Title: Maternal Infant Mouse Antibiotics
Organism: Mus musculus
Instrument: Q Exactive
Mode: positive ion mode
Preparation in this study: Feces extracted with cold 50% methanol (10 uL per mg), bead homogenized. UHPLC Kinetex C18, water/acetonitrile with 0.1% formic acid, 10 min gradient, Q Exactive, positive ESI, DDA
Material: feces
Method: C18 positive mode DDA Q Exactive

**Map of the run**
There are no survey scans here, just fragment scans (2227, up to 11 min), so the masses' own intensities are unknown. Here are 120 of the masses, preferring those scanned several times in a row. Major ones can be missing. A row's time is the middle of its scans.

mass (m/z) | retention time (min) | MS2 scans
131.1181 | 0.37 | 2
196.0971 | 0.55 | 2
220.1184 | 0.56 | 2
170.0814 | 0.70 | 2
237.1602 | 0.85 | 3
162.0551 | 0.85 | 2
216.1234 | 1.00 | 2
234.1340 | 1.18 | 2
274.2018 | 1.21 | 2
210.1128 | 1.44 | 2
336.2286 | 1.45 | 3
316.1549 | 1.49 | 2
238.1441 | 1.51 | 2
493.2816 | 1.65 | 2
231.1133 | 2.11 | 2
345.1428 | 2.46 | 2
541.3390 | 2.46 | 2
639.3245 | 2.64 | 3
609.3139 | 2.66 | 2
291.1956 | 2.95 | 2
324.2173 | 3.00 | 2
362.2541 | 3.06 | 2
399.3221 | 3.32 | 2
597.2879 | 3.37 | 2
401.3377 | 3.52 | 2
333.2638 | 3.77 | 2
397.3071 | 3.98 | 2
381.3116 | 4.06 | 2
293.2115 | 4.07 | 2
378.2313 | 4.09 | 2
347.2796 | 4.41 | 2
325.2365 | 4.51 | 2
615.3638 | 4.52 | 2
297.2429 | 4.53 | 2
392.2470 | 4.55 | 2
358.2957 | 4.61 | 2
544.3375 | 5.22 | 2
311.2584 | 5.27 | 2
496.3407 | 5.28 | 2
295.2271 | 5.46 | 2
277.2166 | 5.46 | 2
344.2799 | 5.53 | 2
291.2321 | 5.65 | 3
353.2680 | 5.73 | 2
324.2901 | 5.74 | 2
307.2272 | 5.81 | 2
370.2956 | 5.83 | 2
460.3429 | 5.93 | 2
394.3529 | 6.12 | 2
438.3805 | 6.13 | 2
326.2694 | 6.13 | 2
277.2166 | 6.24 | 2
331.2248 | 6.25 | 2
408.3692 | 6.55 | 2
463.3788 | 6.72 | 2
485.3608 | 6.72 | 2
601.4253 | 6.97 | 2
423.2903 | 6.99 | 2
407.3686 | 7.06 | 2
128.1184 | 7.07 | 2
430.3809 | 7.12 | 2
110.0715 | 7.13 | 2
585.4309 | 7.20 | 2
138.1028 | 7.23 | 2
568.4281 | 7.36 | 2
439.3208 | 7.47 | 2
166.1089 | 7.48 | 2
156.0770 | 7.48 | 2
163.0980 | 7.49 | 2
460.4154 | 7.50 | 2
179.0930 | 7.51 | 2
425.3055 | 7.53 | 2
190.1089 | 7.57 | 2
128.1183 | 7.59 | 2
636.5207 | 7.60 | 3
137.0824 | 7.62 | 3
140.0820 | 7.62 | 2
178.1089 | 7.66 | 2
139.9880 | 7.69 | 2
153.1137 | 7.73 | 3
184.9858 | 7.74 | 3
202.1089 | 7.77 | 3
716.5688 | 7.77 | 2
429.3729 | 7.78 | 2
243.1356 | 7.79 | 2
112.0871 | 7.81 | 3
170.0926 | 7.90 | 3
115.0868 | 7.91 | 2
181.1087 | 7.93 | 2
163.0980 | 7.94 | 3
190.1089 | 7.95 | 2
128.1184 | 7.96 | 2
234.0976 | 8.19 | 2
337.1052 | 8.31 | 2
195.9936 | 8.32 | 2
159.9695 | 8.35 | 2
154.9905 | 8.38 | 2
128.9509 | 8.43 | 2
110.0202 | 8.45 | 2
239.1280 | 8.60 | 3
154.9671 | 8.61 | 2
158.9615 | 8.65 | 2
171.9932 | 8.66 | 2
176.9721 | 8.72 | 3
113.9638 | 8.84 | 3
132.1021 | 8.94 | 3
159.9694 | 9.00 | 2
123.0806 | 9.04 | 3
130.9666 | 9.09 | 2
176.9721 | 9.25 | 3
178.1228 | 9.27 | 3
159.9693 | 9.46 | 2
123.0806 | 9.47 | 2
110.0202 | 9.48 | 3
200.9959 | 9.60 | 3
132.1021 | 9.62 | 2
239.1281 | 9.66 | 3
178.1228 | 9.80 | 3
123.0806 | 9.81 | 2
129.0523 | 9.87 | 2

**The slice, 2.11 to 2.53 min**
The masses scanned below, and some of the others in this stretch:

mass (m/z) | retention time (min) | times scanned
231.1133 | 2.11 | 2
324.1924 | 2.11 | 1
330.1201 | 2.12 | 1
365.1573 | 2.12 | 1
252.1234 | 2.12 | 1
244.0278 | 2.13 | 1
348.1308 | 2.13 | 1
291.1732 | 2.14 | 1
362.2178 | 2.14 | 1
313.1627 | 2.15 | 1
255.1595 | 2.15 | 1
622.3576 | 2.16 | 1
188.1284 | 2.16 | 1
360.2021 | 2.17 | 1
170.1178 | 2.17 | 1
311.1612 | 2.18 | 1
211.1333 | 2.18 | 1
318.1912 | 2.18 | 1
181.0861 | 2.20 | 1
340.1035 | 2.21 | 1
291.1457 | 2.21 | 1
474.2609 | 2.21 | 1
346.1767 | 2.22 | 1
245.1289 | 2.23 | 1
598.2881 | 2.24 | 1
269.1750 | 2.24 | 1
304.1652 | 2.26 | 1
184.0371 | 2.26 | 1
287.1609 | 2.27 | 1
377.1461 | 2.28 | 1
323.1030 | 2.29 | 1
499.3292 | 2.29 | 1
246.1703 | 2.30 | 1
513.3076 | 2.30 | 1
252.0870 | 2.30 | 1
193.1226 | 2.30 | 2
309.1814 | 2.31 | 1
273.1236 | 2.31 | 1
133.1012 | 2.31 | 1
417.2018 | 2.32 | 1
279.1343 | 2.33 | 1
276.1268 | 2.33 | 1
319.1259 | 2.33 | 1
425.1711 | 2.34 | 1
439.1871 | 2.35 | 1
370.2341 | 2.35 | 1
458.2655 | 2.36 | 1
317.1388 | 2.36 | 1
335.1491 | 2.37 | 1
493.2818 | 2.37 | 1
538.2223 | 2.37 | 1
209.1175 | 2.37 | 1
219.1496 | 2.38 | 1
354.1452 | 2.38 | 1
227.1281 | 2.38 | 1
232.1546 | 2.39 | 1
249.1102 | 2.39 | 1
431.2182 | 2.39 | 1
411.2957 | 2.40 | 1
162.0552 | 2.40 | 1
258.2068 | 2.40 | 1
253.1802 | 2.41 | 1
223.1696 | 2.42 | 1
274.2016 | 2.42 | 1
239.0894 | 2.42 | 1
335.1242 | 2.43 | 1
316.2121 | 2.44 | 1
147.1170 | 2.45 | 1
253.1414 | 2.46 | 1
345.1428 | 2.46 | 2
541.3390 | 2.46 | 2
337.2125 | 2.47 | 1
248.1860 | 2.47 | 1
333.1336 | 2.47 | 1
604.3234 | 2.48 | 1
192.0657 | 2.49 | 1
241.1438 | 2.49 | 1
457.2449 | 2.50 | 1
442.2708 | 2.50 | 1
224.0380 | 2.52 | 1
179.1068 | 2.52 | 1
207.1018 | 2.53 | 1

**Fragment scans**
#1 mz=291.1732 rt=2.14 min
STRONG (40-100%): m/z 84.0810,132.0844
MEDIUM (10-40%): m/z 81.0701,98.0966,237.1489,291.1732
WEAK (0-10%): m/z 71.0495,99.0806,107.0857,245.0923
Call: C13H27N2O3S+; most likely C13H26N2O3S as [M+H]+. No structure assigned. This scan alone may not settle the call.
Fragment ions:
- 71.0495 = C4H7O+
- 81.0701 = C6H9+
- 84.0810 = C5H10N+
- 98.0966 = C6H12N+
- 99.0806 = C6H11O+
- 107.0857 = C8H11+
- 132.0844 = C6H14NS+
- 291.1732 = C13H27N2O3S+ precursor

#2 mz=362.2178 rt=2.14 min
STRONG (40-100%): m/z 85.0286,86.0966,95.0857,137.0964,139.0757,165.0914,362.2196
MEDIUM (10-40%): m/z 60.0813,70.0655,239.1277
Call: Probably CAR 10:1;O3, C17H31NO7, as [M+H]+.
Fragment ions:
- 60.0813 = C3H10N+
- 70.0655 = C4H8N+
- 85.0286 = C4H5O2+
- 86.0966 = C5H12N+
- 95.0857 = C7H11+
- 137.0964 = C9H13O+
- 139.0757 = C8H11O2+
- 165.0914 = C10H13O2+
- 362.2196 = C17H32NO7+ precursor

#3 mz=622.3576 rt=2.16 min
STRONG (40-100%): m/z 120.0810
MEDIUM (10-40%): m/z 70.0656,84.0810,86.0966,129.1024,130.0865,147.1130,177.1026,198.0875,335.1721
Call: C29H48N7O8+; most likely C29H47N7O8 as [M+H]+. No structure assigned. Class: Polypeptides.
Candidates for C29H47N7O8 [M+H]+, with the chance of each:
- CC(C)CC(NC(=O)C(Cc1ccccc1)NC(=O)CNC(=O)C(CO)NC(=O)C(C)N)C(=O)NC(CCCCN)C(=O)O (in silico): 0.11
- not listed: 0.89
Fragment ions:
- 70.0656 = C4H8N+
- 84.0810 = C5H10N+
- 86.0966 = C5H12N+
- 120.0810 = C8H10N+
- 129.1024 = C6H13N2O+
- 130.0865 = C6H12NO2+
- 147.1130 = C6H15N2O2+
- 177.1026 = C10H13N2O+
- 198.0875 = C8H12N3O3+
- 335.1721 = C16H23N4O4+

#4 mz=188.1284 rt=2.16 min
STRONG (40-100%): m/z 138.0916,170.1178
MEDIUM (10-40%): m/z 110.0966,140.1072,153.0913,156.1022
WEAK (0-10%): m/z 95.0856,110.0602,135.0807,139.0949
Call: C9H18NO3+; most likely C9H17NO3 as [M+H]+. No structure assigned.
Fragment ions:
- 95.0856 = C7H11+ (loss of C2H7NO3)
- 110.0602 = C6H8NO+
- 110.0966 = C7H12N+ (loss of C2H6O3)
- 135.0807 = C9H11O+ (loss of 2 H2O + NH3)
- 138.0916 = C8H12NO+
- 140.1072 = C8H14NO+ (loss of CH4O2)
- 153.0913 = C9H13O2+ (loss of H2O + NH3)
- 156.1022 = C8H14NO2+ (loss of CH4O)
- 170.1178 = C9H16NO2+ (loss of H2O)

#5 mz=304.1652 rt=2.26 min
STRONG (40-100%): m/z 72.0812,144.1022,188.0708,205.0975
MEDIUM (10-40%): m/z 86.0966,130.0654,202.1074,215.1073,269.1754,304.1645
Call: Likely Val-trp, CC(C)C(N)C(=O)NC(Cc1c[nH]c2ccccc12)C(=O)O or a close isomer (C16H21N3O3, [M+H]+). Class: Carboxylic acids and derivatives.
Fragment ions:
- 72.0812 = C4H10N+
- 86.0966 = C5H12N+
- 130.0654 = C9H8N+
- 144.1022 = C7H14NO2+
- 188.0708 = C11H10NO2+
- 205.0975 = C11H13N2O2+ (loss of C5H9NO)
- 215.1073 = C14H15O2+ (loss of C2H7N3O)
- 304.1645 = C16H22N3O3+ precursor

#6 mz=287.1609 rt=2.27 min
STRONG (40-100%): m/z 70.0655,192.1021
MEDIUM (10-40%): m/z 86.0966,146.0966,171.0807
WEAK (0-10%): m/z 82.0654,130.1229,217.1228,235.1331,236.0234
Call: Small ions: 130.1229 C7H16NO+, 86.0966 C5H12N+, 82.0654 C5H8N+, 70.0655 C4H8N+. Possible markers: 70.0655 (proline immonium). Candidate ion formulas, none certain: C13H23N2O5+ 0.14. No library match.

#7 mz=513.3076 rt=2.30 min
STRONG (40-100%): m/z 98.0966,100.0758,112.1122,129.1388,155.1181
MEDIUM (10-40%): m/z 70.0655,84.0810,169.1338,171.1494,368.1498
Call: The ion is C28H41N4O5+. This ion alone may not settle the call.
Fragment ions:
- 70.0655 = C4H8N+
- 84.0810 = C5H10N+
- 98.0966 = C6H12N+
- 100.0758 = C5H10NO+
- 112.1122 = C7H14N+
- 129.1388 = C7H17N2+
- 155.1181 = C8H15N2O+
- 169.1338 = C9H17N2O+
- 171.1494 = C9H19N2O+
- 368.1498 = C21H22NO5+

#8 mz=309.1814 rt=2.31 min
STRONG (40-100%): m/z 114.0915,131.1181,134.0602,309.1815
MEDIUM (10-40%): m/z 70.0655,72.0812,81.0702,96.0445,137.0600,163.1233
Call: C16H25N2O4+; most likely C16H24N2O4 as [M+H]+. No structure assigned. This scan alone may not settle the call.
Candidates for C16H24N2O4 [M+H]+, with the chance of each:
- COc1cc(CCC(=O)NCCCCNC(C)=O)ccc1O (in silico): 0.10
- not listed: 0.90
Fragment ions:
- 70.0655 = C4H8N+
- 72.0812 = C4H10N+
- 81.0702 = C6H9+
- 96.0445 = C5H6NO+
- 114.0915 = C6H12NO+
- 131.1181 = C6H15N2O+
- 134.0602 = C8H8NO+
- 137.0600 = C8H9O2+
- 163.1233 = C10H15N2+
- 309.1815 = C16H25N2O4+ precursor

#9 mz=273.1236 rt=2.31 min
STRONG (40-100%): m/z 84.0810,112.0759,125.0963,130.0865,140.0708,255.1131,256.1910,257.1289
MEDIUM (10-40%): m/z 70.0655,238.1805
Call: C15H17N2O3+; most likely C15H16N2O3 as [M+H]+. No structure assigned.
Fragment ions:
- 70.0655 = C4H8N+
- 84.0810 = C5H10N+
- 112.0759 = C6H10NO+
- 125.0963 = C8H13O+
- 130.0865 = C6H12NO2+
- 140.0708 = C7H10NO2+
- 255.1131 = C15H15N2O2+ (loss of H2O)

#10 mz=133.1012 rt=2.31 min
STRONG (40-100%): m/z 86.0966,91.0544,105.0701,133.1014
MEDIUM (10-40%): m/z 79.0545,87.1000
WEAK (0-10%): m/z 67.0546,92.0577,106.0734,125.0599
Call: Losses from the precursor: C2H4 to 105.0701, C3H6 to 91.0544. Small ions: 105.0701 C8H9+, 91.0544 C7H7+, 79.0545 C6H7+, 67.0546 C5H7+. Possible markers: 91.0544 (benzyl or tropylium). Formula: undetermined. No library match.

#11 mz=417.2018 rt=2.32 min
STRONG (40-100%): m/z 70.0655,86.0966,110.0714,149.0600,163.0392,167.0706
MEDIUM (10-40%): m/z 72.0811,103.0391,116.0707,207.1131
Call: Small ions: 167.0706 C9H11O3+, 116.0707 C5H10NO2+, 110.0714 C5H8N3+, 103.0391 C4H7O3+, 86.0966 C5H12N+, 72.0811 C4H10N+, 70.0655 C4H8N+. Possible markers: 110.0714 (histidine immonium), 86.0966 (leucine or isoleucine immonium), 70.0655 (proline immonium). Formula: undetermined. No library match.

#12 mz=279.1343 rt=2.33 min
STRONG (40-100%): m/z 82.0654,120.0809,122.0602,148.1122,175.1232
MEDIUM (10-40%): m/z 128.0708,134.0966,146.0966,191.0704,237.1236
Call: Best ion formula, uncertain: C14H19N2O4+.
Fragment ions:
- 82.0654 = C5H8N+
- 120.0809 = C8H10N+
- 122.0602 = C7H8NO+
- 128.0708 = C6H10NO2+
- 134.0966 = C9H12N+
- 146.0966 = C10H12N+
- 148.1122 = C10H14N+
- 175.1232 = C11H15N2+
- 191.0704 = C11H11O3+ (loss of C3H8N2O)
- 237.1236 = C12H17N2O3+ (loss of C2H2O)

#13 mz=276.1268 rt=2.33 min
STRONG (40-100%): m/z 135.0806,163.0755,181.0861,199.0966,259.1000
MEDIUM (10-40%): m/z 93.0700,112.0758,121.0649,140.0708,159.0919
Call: The ion is C12H22NO4S+.
Fragment ions:
- 93.0700 = C7H9+
- 121.0649 = C8H9O+
- 135.0806 = C9H11O+
- 163.0755 = C10H11O2+
- 181.0861 = C10H13O3+
- 199.0966 = C10H15O4+ (loss of C2H7NS)
- 259.1000 = C12H19O4S+ (loss of NH3)

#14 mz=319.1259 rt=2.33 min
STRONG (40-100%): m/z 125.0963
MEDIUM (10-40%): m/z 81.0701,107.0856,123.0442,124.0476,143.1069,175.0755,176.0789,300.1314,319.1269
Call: Small ions: 143.1069 C8H15O2+, 125.0963 C8H13O+, 123.0442 C7H7O2+, 107.0856 C8H11+, 81.0701 C6H9+. Formula: undetermined. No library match.

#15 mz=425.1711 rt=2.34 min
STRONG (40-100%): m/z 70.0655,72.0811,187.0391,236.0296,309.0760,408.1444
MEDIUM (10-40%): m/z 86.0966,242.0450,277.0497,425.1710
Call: Losses from the precursor: NH3 to 408.1444. Candidate ion formulas, none certain: C23H25N2O6+ 0.89; C15H29N4O8S+ 0.09. If C23H25N2O6+: assigned ions: 408.1444 C23H22NO6+, 309.0760 C18H13O5+, 277.0497 C17H9O4+, 242.0450 C13H8NO4+, 187.0391 C11H7O3+, 86.0966 C5H12N+, 72.0811 C4H10N+, 70.0655 C4H8N+. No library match.

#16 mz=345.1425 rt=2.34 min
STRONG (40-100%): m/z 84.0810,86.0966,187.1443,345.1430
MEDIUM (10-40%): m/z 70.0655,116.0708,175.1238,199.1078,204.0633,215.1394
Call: Best ion formula, uncertain: C16H22N2NaO5+. This ion alone may not settle the call.
Fragment ions:
- 70.0655 = C4H8N+
- 84.0810 = C5H10N+
- 86.0966 = C5H12N+
- 116.0708 = C5H10NO2+
- 175.1238 = C11H15N2+
- 187.1443 = C9H19N2O2+
- 199.1078 = C9H15N2O3+
- 204.0633 = C9H11NNaO3+
- 215.1394 = C10H19N2O3+
- 345.1430 = C16H22N2NaO5+ precursor

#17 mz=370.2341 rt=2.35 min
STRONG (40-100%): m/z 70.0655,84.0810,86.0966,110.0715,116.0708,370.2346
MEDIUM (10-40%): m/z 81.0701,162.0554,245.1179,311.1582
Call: Best ion formula, uncertain: C18H32N3O5+. This scan alone may not settle the call.
Fragment ions:
- 70.0655 = C4H8N+
- 81.0701 = C6H9+
- 84.0810 = C5H10N+
- 86.0966 = C5H12N+
- 110.0715 = C5H8N3+
- 116.0708 = C5H10NO2+
- 162.0554 = C9H8NO2+
- 245.1179 = C15H17O3+
- 370.2346 = C18H32N3O5+ precursor

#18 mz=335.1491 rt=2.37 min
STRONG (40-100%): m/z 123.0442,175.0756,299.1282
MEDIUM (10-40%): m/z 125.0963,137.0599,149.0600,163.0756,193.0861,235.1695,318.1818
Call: C18H23O6+; most likely C18H22O6 as [M+H]+. No structure assigned.
Candidates for C18H22O6 [M+H]+, with the chance of each:
- OCC(Cc1cc(O)cc(O)c1)C(CO)Cc1cc(O)cc(O)c1 (in silico): 0.12
- OCC(Cc1ccc(O)c(O)c1)C(CO)Cc1ccc(O)c(O)c1: 0.07
- not listed: 0.81
Fragment ions:
- 123.0442 = C7H7O2+
- 125.0963 = C8H13O+
- 137.0599 = C8H9O2+
- 149.0600 = C9H9O2+
- 163.0756 = C10H11O2+
- 175.0756 = C11H11O2+
- 193.0861 = C11H13O3+
- 235.1695 = C15H23O2+ (loss of C3O4)
- 299.1282 = C18H19O4+ (loss of 2 H2O)

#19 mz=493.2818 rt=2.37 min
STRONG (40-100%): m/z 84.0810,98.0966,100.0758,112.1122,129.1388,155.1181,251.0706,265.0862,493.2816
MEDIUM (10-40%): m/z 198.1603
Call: Tentatively O=C1C2c3cc(ccc3OC2c2ccc(O)cc2)C2CC(O)=NCCCN1CCCCNCCCN2 or a related isomer (C28H36N4O4, [M+H]+).
Candidates for C28H36N4O4 [M+H]+, with the chance of each:
- O=C1C2c3cc(ccc3OC2c2ccc(O)cc2)C2CC(O)=NCCCN1CCCCNCCCN2: 0.37
- O=C1CC2NCCCNCCCCN(CCCN1)C(=O)C=Cc1ccc(O)c(c1)Oc1ccc2cc1: 0.06
- O=C1CC2NCCCCNCCCN(CCCN1)C(=O)C1c3cc2ccc3OC1c1ccc(O)cc1: 0.04
- O=C1CC2NCCCNCCCCN(CCCN1)C(=O)C1c3c(cccc32)OC1c1ccc(O)cc1: 0.04
- not listed: 0.49
Fragment ions:
- 84.0810 = C5H10N+
- 98.0966 = C6H12N+
- 100.0758 = C5H10NO+
- 112.1122 = C7H14N+
- 129.1388 = C7H17N2+
- 155.1181 = C8H15N2O+
- 198.1603 = C10H20N3O+
- 251.0706 = C16H11O3+
- 265.0862 = C17H13O3+
- 493.2816 = C28H37N4O4+ precursor

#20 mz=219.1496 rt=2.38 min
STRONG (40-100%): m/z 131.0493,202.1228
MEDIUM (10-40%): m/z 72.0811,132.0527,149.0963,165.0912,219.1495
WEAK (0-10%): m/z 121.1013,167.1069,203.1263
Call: Tentatively Cinnamoyl putrescin, NCCCCNC(=O)C=Cc1ccccc1 (C13H18N2O, [M+H]+). Class: Cinnamic acids and derivatives.
Candidates for C13H18N2O [M+H]+, with the chance of each:
- Cinnamoyl putrescin, NCCCCNC(=O)C=Cc1ccccc1: 0.64
- not listed: 0.36
Fragment ions:
- 72.0811 = C4H10N+
- 131.0493 = C9H7O+ (loss of C4H12N2)
- 149.0963 = C10H13O+ (loss of C3H6N2)
- 202.1228 = C13H16NO+ (loss of NH3)
- 219.1495 = C13H19N2O+ precursor

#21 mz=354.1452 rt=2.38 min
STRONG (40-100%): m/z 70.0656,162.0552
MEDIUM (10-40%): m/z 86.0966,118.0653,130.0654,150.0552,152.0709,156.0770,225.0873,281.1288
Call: C19H20N3O4+; most likely C19H19N3O4 as [M+H]+. No structure assigned. This scan alone may not settle the call.
Candidates for C19H19N3O4 [M+H]+, with the chance of each:
- Cc1ncc(CO)c(C2NC(C(=O)O)Cc3c2[nH]c2ccccc32)c1O: 0.37
- Cc1ncc(CO)c(C=NC(Cc2c[nH]c3ccccc23)C(=O)O)c1O: 0.07
- O=C(O)C1=CC(=CC=NC(Cc2c[nH]c3ccccc23)C(=O)O)CCN1: 0.03
- not listed: 0.53
Fragment ions:
- 70.0656 = C4H8N+
- 86.0966 = C5H12N+
- 118.0653 = C8H8N+
- 130.0654 = C9H8N+
- 150.0552 = C8H8NO2+
- 152.0709 = C8H10NO2+
- 156.0770 = C6H10N3O2+
- 162.0552 = C9H8NO2+
- 225.0873 = C10H13N2O4+
- 281.1288 = C17H17N2O2+ (loss of C2H3NO2)

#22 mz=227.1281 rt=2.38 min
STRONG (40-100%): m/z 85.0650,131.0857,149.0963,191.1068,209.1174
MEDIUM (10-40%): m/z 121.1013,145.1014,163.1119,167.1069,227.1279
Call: C12H18O4, [M+H]+: 12-hydroxyjasmonic acid or an isomer (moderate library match). O=C(O)CC1CCC(=O)C1CC=CCCO.
Fragment ions:
- 85.0650 = C5H9O+
- 131.0857 = C10H11+
- 145.1014 = C11H13+
- 149.0963 = C10H13O+ (loss of C2H6O3)
- 163.1119 = C11H15O+ (loss of CH2O2 + H2O)
- 167.1069 = C10H15O2+ (loss of C2H4O2)
- 191.1068 = C12H15O2+ (loss of 2 H2O)
- 209.1174 = C12H17O3+ (loss of H2O)
- 227.1279 = C12H19O4+ precursor

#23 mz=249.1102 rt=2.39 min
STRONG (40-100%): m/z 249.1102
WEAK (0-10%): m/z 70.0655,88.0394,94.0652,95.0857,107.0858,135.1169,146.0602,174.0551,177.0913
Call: Elutes with scan 22, and together they fit one molecule, C12H18O4, as [M+H]+ there and [M+Na]+ here. From this scan alone: Small ions: 107.0858 C8H11+, 95.0857 C7H11+, 94.0652 C6H8N+, 88.0394 C3H6NO2+, 70.0655 C4H8N+. Possible markers: 70.0655 (proline immonium). Formula: undetermined. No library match.

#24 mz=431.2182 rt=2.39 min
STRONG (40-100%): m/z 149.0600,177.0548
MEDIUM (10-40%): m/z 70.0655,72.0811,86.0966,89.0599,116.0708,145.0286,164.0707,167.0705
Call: Candidate ion formulas, none certain: C23H31N2O6+ 0.72. The first would be C23H30N2O6 as [M+H]+. If C23H31N2O6+: assigned product ions: 177.0548 C10H9O3+, 167.0705 C9H11O3+, 164.0707 C9H10NO2+, 149.0600 C9H9O2+, 145.0286 C9H5O2+, 116.0708 C5H10NO2+, 86.0966 C5H12N+, 72.0811 C4H10N+, 70.0655 C4H8N+. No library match.

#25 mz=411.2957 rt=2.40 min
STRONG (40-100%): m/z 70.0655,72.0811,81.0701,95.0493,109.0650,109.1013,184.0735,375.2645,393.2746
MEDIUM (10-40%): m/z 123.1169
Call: Small ions: 123.1169 C9H15+, 109.1013 C8H13+, 109.0650 C7H9O+, 95.0493 C6H7O+, 81.0701 C6H9+, 72.0811 C4H10N+, 70.0655 C4H8N+. Possible markers: 70.0655 (proline immonium). Formula: undetermined. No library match.

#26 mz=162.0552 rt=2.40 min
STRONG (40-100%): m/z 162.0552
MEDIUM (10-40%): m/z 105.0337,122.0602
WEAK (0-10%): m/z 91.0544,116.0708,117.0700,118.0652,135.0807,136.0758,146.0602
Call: C9H8NO2+; most likely C9H7NO2 as [M+H]+. No structure assigned. This scan alone may not settle the call.
Candidates, with the chance of each:
- Hippuric acid, O=C(O)CNC(=O)c1ccccc1 as [M+H-H2O]+: 0.17
- 2-phenyloxazol-5(4H)-one, O=C1CN=C(c2ccccc2)O1 as [M+H]+: 0.08
- 2-isocyanato-1-phenylethanone, O=C=NCC(=O)c1ccccc1 as [M+H]+: 0.06
- 3-imino-1-phenylpropane-1,2-dione, N=CC(=O)C(=O)c1ccccc1 as [M+H]+: 0.05
- not listed: 0.64
Fragment ions:
- 91.0544 = C7H7+ (loss of C2HNO2)
- 105.0337 = C7H5O+ (loss of C2H3NO)
- 118.0652 = C8H8N+ (loss of CO2)
- 162.0552 = C9H8NO2+ precursor

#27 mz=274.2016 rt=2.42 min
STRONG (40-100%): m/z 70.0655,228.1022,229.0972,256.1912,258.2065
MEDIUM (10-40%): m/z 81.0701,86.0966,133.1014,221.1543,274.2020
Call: Best ion formula, uncertain: C14H28NO4+.
Fragment ions:
- 70.0655 = C4H8N+
- 81.0701 = C6H9+
- 86.0966 = C5H12N+
- 221.1543 = C14H21O2+ (loss of 2 H2O + NH3)
- 256.1912 = C14H26NO3+ (loss of H2O)
- 274.2020 = C14H28NO4+ precursor

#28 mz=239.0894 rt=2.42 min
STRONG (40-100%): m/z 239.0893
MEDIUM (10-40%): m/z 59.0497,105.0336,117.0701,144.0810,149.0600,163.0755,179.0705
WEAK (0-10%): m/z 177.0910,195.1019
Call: Small ions: 144.0810 C10H10N+, 59.0497 C3H7O+. Formula: undetermined. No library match.

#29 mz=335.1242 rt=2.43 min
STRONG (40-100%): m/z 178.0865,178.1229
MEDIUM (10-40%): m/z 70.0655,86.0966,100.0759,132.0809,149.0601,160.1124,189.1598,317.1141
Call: Best ion formula, uncertain: C16H19N2O6+. This spectrum alone may not be enough to confirm it.
Fragment ions:
- 70.0655 = C4H8N+
- 86.0966 = C5H12N+
- 100.0759 = C5H10NO+
- 132.0809 = C9H10N+
- 149.0601 = C9H9O2+
- 160.1124 = C11H14N+
- 178.0865 = C10H12NO2+
- 178.1229 = C11H16NO+
- 317.1141 = C16H17N2O5+ (loss of H2O)

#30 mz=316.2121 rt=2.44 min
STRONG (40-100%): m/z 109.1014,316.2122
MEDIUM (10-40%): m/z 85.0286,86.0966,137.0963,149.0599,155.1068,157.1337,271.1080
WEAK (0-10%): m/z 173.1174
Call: A weak lead: CAR 9:1;O, C16H29NO5, [M+H]+.
Fragment ions:
- 85.0286 = C4H5O2+
- 86.0966 = C5H12N+
- 109.1014 = C8H13+
- 137.0963 = C9H13O+
- 149.0599 = C9H9O2+
- 155.1068 = C9H15O2+
- 173.1174 = C9H17O3+
- 316.2122 = C16H30NO5+ precursor

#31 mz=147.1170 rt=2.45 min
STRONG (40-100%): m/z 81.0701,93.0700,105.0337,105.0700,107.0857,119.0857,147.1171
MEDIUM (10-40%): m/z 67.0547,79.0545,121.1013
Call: Losses from the precursor: C2H4 to 119.0857, C3H6 to 105.0700, C5H8 to 79.0545. Small ions: 119.0857 C9H11+, 107.0857 C8H11+, 105.0700 C8H9+, 93.0700 C7H9+, 81.0701 C6H9+, 79.0545 C6H7+, 67.0547 C5H7+. Formula: undetermined. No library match.

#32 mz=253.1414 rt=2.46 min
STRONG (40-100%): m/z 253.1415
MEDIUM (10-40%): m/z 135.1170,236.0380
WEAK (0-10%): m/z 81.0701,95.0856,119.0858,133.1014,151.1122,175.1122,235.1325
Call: Best ion formula, uncertain: C12H22NaO4+.
Candidates for C12H22O4 [M+Na]+, with the chance of each:
- Dodecanedioic acid, O=C(O)CCCCCCCCCCC(=O)O: 0.11
- not listed: 0.89
Fragment ions:
- 81.0701 = C6H9+
- 95.0856 = C7H11+
- 119.0858 = C9H11+
- 151.1122 = C10H15O+
- 175.1122 = C12H15O+
- 253.1415 = C12H22NaO4+ precursor

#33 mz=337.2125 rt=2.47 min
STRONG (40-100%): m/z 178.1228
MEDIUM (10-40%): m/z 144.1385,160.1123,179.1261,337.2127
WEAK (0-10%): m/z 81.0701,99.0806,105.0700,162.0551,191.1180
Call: C18H29N2O4+; most likely C18H28N2O4 as [M+H]+. No structure assigned.
Fragment ions:
- 99.0806 = C6H11O+
- 105.0700 = C8H9+
- 144.1385 = C8H18NO+
- 160.1123 = C11H14N+
- 162.0551 = C9H8NO2+
- 178.1228 = C11H16NO+
- 191.1180 = C11H15N2O+
- 337.2127 = C18H29N2O4+ precursor

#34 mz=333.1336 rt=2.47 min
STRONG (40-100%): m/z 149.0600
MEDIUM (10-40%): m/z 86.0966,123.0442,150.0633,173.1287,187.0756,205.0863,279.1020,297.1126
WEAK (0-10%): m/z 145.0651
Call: Losses from the precursor: 2 H2O to 297.1126, 3 H2O to 279.1020, C6H10O4 to 187.0756. Small ions: 173.1287 C8H17N2O2+, 123.0442 C7H7O2+, 86.0966 C5H12N+. Formula: undetermined. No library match.

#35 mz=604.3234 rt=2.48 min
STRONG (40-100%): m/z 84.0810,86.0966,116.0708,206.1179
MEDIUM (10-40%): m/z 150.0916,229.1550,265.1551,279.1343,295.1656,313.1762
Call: Small ions: 150.0916 C9H12NO+, 116.0708 C5H10NO2+, 86.0966 C5H12N+, 84.0810 C5H10N+. Possible markers: 86.0966 (leucine or isoleucine immonium), 84.0810 (lysine or pipecolate immonium). Candidate ion formulas, none certain: C31H46N3O9+ 0.49. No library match.

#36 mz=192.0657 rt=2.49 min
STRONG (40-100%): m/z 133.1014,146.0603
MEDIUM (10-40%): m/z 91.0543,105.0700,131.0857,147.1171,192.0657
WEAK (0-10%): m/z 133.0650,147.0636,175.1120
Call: C10H10NO3+; most likely C10H9NO3 as [M+H]+. No structure assigned.
Candidates for C10H9NO3 [M+H]+, with the chance of each:
- 5-hydroxyindole-3-acetic acid, O=C(O)Cc1c[nH]c2ccc(O)cc12: 0.34
- (2-oxo-2,3-dihydro-1H-indol-3-yl)acetic acid, O=C(O)CC1C(O)=Nc2ccccc21: 0.12
- not listed: 0.54
Fragment ions:
- 91.0543 = C7H7+
- 105.0700 = C8H9+ (loss of C2HNO3)
- 133.0650 = C9H9O+ (loss of CHNO2)
- 146.0603 = C9H8NO+ (loss of CH2O2)
- 192.0657 = C10H10NO3+ precursor

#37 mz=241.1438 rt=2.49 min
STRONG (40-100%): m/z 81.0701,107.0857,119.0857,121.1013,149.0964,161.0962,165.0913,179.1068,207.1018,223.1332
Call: C13H21O4+; most likely C13H20O4 as [M+H]+. No structure assigned.
Fragment ions:
- 81.0701 = C6H9+
- 107.0857 = C8H11+
- 119.0857 = C9H11+
- 149.0964 = C10H13O+ (loss of C3H8O3)
- 161.0962 = C11H13O+
- 165.0913 = C10H13O2+ (loss of C3H8O2)
- 179.1068 = C11H15O2+ (loss of C2H6O2)
- 207.1018 = C12H15O3+
- 223.1332 = C13H19O3+ (loss of H2O)

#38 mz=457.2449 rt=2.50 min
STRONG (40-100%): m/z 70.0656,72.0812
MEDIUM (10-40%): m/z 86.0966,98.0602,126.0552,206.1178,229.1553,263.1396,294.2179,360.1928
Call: C24H33N4O5+; most likely C24H32N4O5 as [M+H]+. No structure assigned.
Candidates for C24H32N4O5 [M+H]+, with the chance of each:
- O=C(O)C(Cc1ccccc1)NC(=O)C1CCCN1C(=O)C1CCCN1C(=O)C1CCCN1 (in silico): 0.22
- not listed: 0.78
Fragment ions:
- 70.0656 = C4H8N+
- 72.0812 = C4H10N+
- 86.0966 = C5H12N+
- 98.0602 = C5H8NO+
- 126.0552 = C6H8NO2+
- 206.1178 = C12H16NO2+
- 229.1553 = C11H21N2O3+
- 263.1396 = C14H19N2O3+
- 294.2179 = C16H28N3O2+
- 360.1928 = C19H26N3O4+ (loss of C5H7NO)

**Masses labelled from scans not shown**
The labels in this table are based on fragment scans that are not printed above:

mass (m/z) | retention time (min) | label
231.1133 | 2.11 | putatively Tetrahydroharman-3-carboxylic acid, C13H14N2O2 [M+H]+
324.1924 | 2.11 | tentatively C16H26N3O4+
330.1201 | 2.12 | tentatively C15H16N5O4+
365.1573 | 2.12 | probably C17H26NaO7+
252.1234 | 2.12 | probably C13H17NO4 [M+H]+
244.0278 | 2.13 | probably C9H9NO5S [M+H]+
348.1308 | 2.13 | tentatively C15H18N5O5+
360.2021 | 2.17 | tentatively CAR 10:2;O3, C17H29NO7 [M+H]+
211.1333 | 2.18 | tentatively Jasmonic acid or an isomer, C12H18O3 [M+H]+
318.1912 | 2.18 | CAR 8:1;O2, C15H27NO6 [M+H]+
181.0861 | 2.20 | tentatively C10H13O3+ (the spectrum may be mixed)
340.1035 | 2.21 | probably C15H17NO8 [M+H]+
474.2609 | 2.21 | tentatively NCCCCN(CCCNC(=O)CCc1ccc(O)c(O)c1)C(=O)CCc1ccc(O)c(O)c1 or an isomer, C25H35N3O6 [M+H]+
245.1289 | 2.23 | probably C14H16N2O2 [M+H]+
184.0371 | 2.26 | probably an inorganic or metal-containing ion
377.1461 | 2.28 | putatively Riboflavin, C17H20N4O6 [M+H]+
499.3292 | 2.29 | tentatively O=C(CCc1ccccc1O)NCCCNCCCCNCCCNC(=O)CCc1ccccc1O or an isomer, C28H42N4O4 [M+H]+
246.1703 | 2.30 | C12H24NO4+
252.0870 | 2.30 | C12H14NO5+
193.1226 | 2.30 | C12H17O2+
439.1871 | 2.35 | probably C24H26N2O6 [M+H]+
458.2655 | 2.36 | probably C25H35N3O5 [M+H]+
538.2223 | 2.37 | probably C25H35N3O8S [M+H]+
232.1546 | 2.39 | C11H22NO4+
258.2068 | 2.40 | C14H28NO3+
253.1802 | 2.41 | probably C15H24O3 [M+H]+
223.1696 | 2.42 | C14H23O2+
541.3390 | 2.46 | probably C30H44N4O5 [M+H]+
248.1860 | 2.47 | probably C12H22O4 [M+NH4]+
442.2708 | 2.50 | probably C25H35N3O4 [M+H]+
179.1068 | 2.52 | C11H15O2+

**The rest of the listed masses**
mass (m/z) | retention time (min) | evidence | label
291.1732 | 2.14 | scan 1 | probably C13H26N2O3S [M+H]+
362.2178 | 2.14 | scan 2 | likely CAR 10:1;O3, C17H31NO7 [M+H]+
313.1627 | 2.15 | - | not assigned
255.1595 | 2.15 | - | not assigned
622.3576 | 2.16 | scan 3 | probably C29H47N7O8 [M+H]+
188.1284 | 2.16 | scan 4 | probably C9H17NO3 [M+H]+
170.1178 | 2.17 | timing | probably [M+H-H2O]+ of the molecule that gives 188.1284 (C9H17NO3)
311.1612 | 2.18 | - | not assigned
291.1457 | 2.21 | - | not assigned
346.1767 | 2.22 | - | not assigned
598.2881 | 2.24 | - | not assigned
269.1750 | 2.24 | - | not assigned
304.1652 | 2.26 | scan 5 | likely Val-trp or an isomer, C16H21N3O3 [M+H]+
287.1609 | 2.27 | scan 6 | not assigned
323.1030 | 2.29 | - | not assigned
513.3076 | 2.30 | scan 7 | probably C28H41N4O5+
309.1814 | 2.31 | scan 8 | probably C16H24N2O4 [M+H]+
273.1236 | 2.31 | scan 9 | probably C15H16N2O3 [M+H]+
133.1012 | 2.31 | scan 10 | not assigned
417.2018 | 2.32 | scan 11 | not assigned
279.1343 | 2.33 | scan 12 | tentatively C14H19N2O4+
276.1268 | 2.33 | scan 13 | C12H22NO4S+
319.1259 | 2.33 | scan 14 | not assigned
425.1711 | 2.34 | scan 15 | not assigned
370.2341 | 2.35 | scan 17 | tentatively C18H32N3O5+
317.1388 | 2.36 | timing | probably [M+H-H2O]+ of the molecule that gives 335.1491 (C18H22O6)
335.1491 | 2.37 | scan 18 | probably C18H22O6 [M+H]+
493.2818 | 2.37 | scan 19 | tentatively O=C1C2c3cc(ccc3OC2c2ccc(O)cc2)C2CC(O)=NCCCN1CCCCNCCCN2 or an isomer, C28H36N4O4 [M+H]+
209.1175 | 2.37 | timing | probably [M+H-H2O]+ of the molecule that gives 227.1281 (tentatively 12-hydroxyjasmonic acid or an isomer)
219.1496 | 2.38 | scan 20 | tentatively Cinnamoyl putrescin, C13H18N2O [M+H]+
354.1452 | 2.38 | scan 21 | probably C19H19N3O4 [M+H]+
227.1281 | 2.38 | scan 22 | tentatively 12-hydroxyjasmonic acid or an isomer, C12H18O4 [M+H]+
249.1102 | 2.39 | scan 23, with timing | probably [M+Na]+ of the molecule that gives 227.1281 (tentatively 12-hydroxyjasmonic acid or an isomer)
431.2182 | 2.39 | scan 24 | not assigned
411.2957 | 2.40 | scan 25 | not assigned
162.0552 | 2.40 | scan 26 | probably C9H7NO2 [M+H]+
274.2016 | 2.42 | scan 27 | tentatively C14H28NO4+
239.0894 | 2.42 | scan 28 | not assigned
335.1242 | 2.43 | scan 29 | tentatively C16H19N2O6+
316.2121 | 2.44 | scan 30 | tentatively CAR 9:1;O, C16H29NO5 [M+H]+
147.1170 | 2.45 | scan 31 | not assigned
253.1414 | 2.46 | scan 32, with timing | probably [M+Na]+ of the molecule that gives 248.1860 (C12H22O4)
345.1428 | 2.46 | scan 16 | tentatively C16H22N2NaO5+
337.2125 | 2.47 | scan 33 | probably C18H28N2O4 [M+H]+
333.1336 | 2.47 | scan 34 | not assigned
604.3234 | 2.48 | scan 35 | not assigned
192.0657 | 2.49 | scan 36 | probably C10H9NO3 [M+H]+
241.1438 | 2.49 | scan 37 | probably C13H20O4 [M+H]+
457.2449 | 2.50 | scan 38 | probably C24H32N4O5 [M+H]+
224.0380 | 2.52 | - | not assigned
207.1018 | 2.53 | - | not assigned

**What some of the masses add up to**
- At 2.16 min, 2 masses probably come from one molecule, C9H17NO3: 188.1284 [M+H]+ and 170.1178 [M+H-H2O]+.
- At 2.37 min, 2 masses probably come from one molecule, C18H22O6: 335.1491 [M+H]+ and 317.1388 [M+H-H2O]+.
- At 2.38 min, 3 masses probably come from one molecule, tentatively 12-hydroxyjasmonic acid or an isomer (C12H18O4): 227.1281 [M+H]+, 249.1102 [M+Na]+ and 209.1175 [M+H-H2O]+.
- At 2.47 min, 2 masses probably come from one molecule, C12H22O4: 248.1860 [M+NH4]+ and 253.1414 [M+Na]+.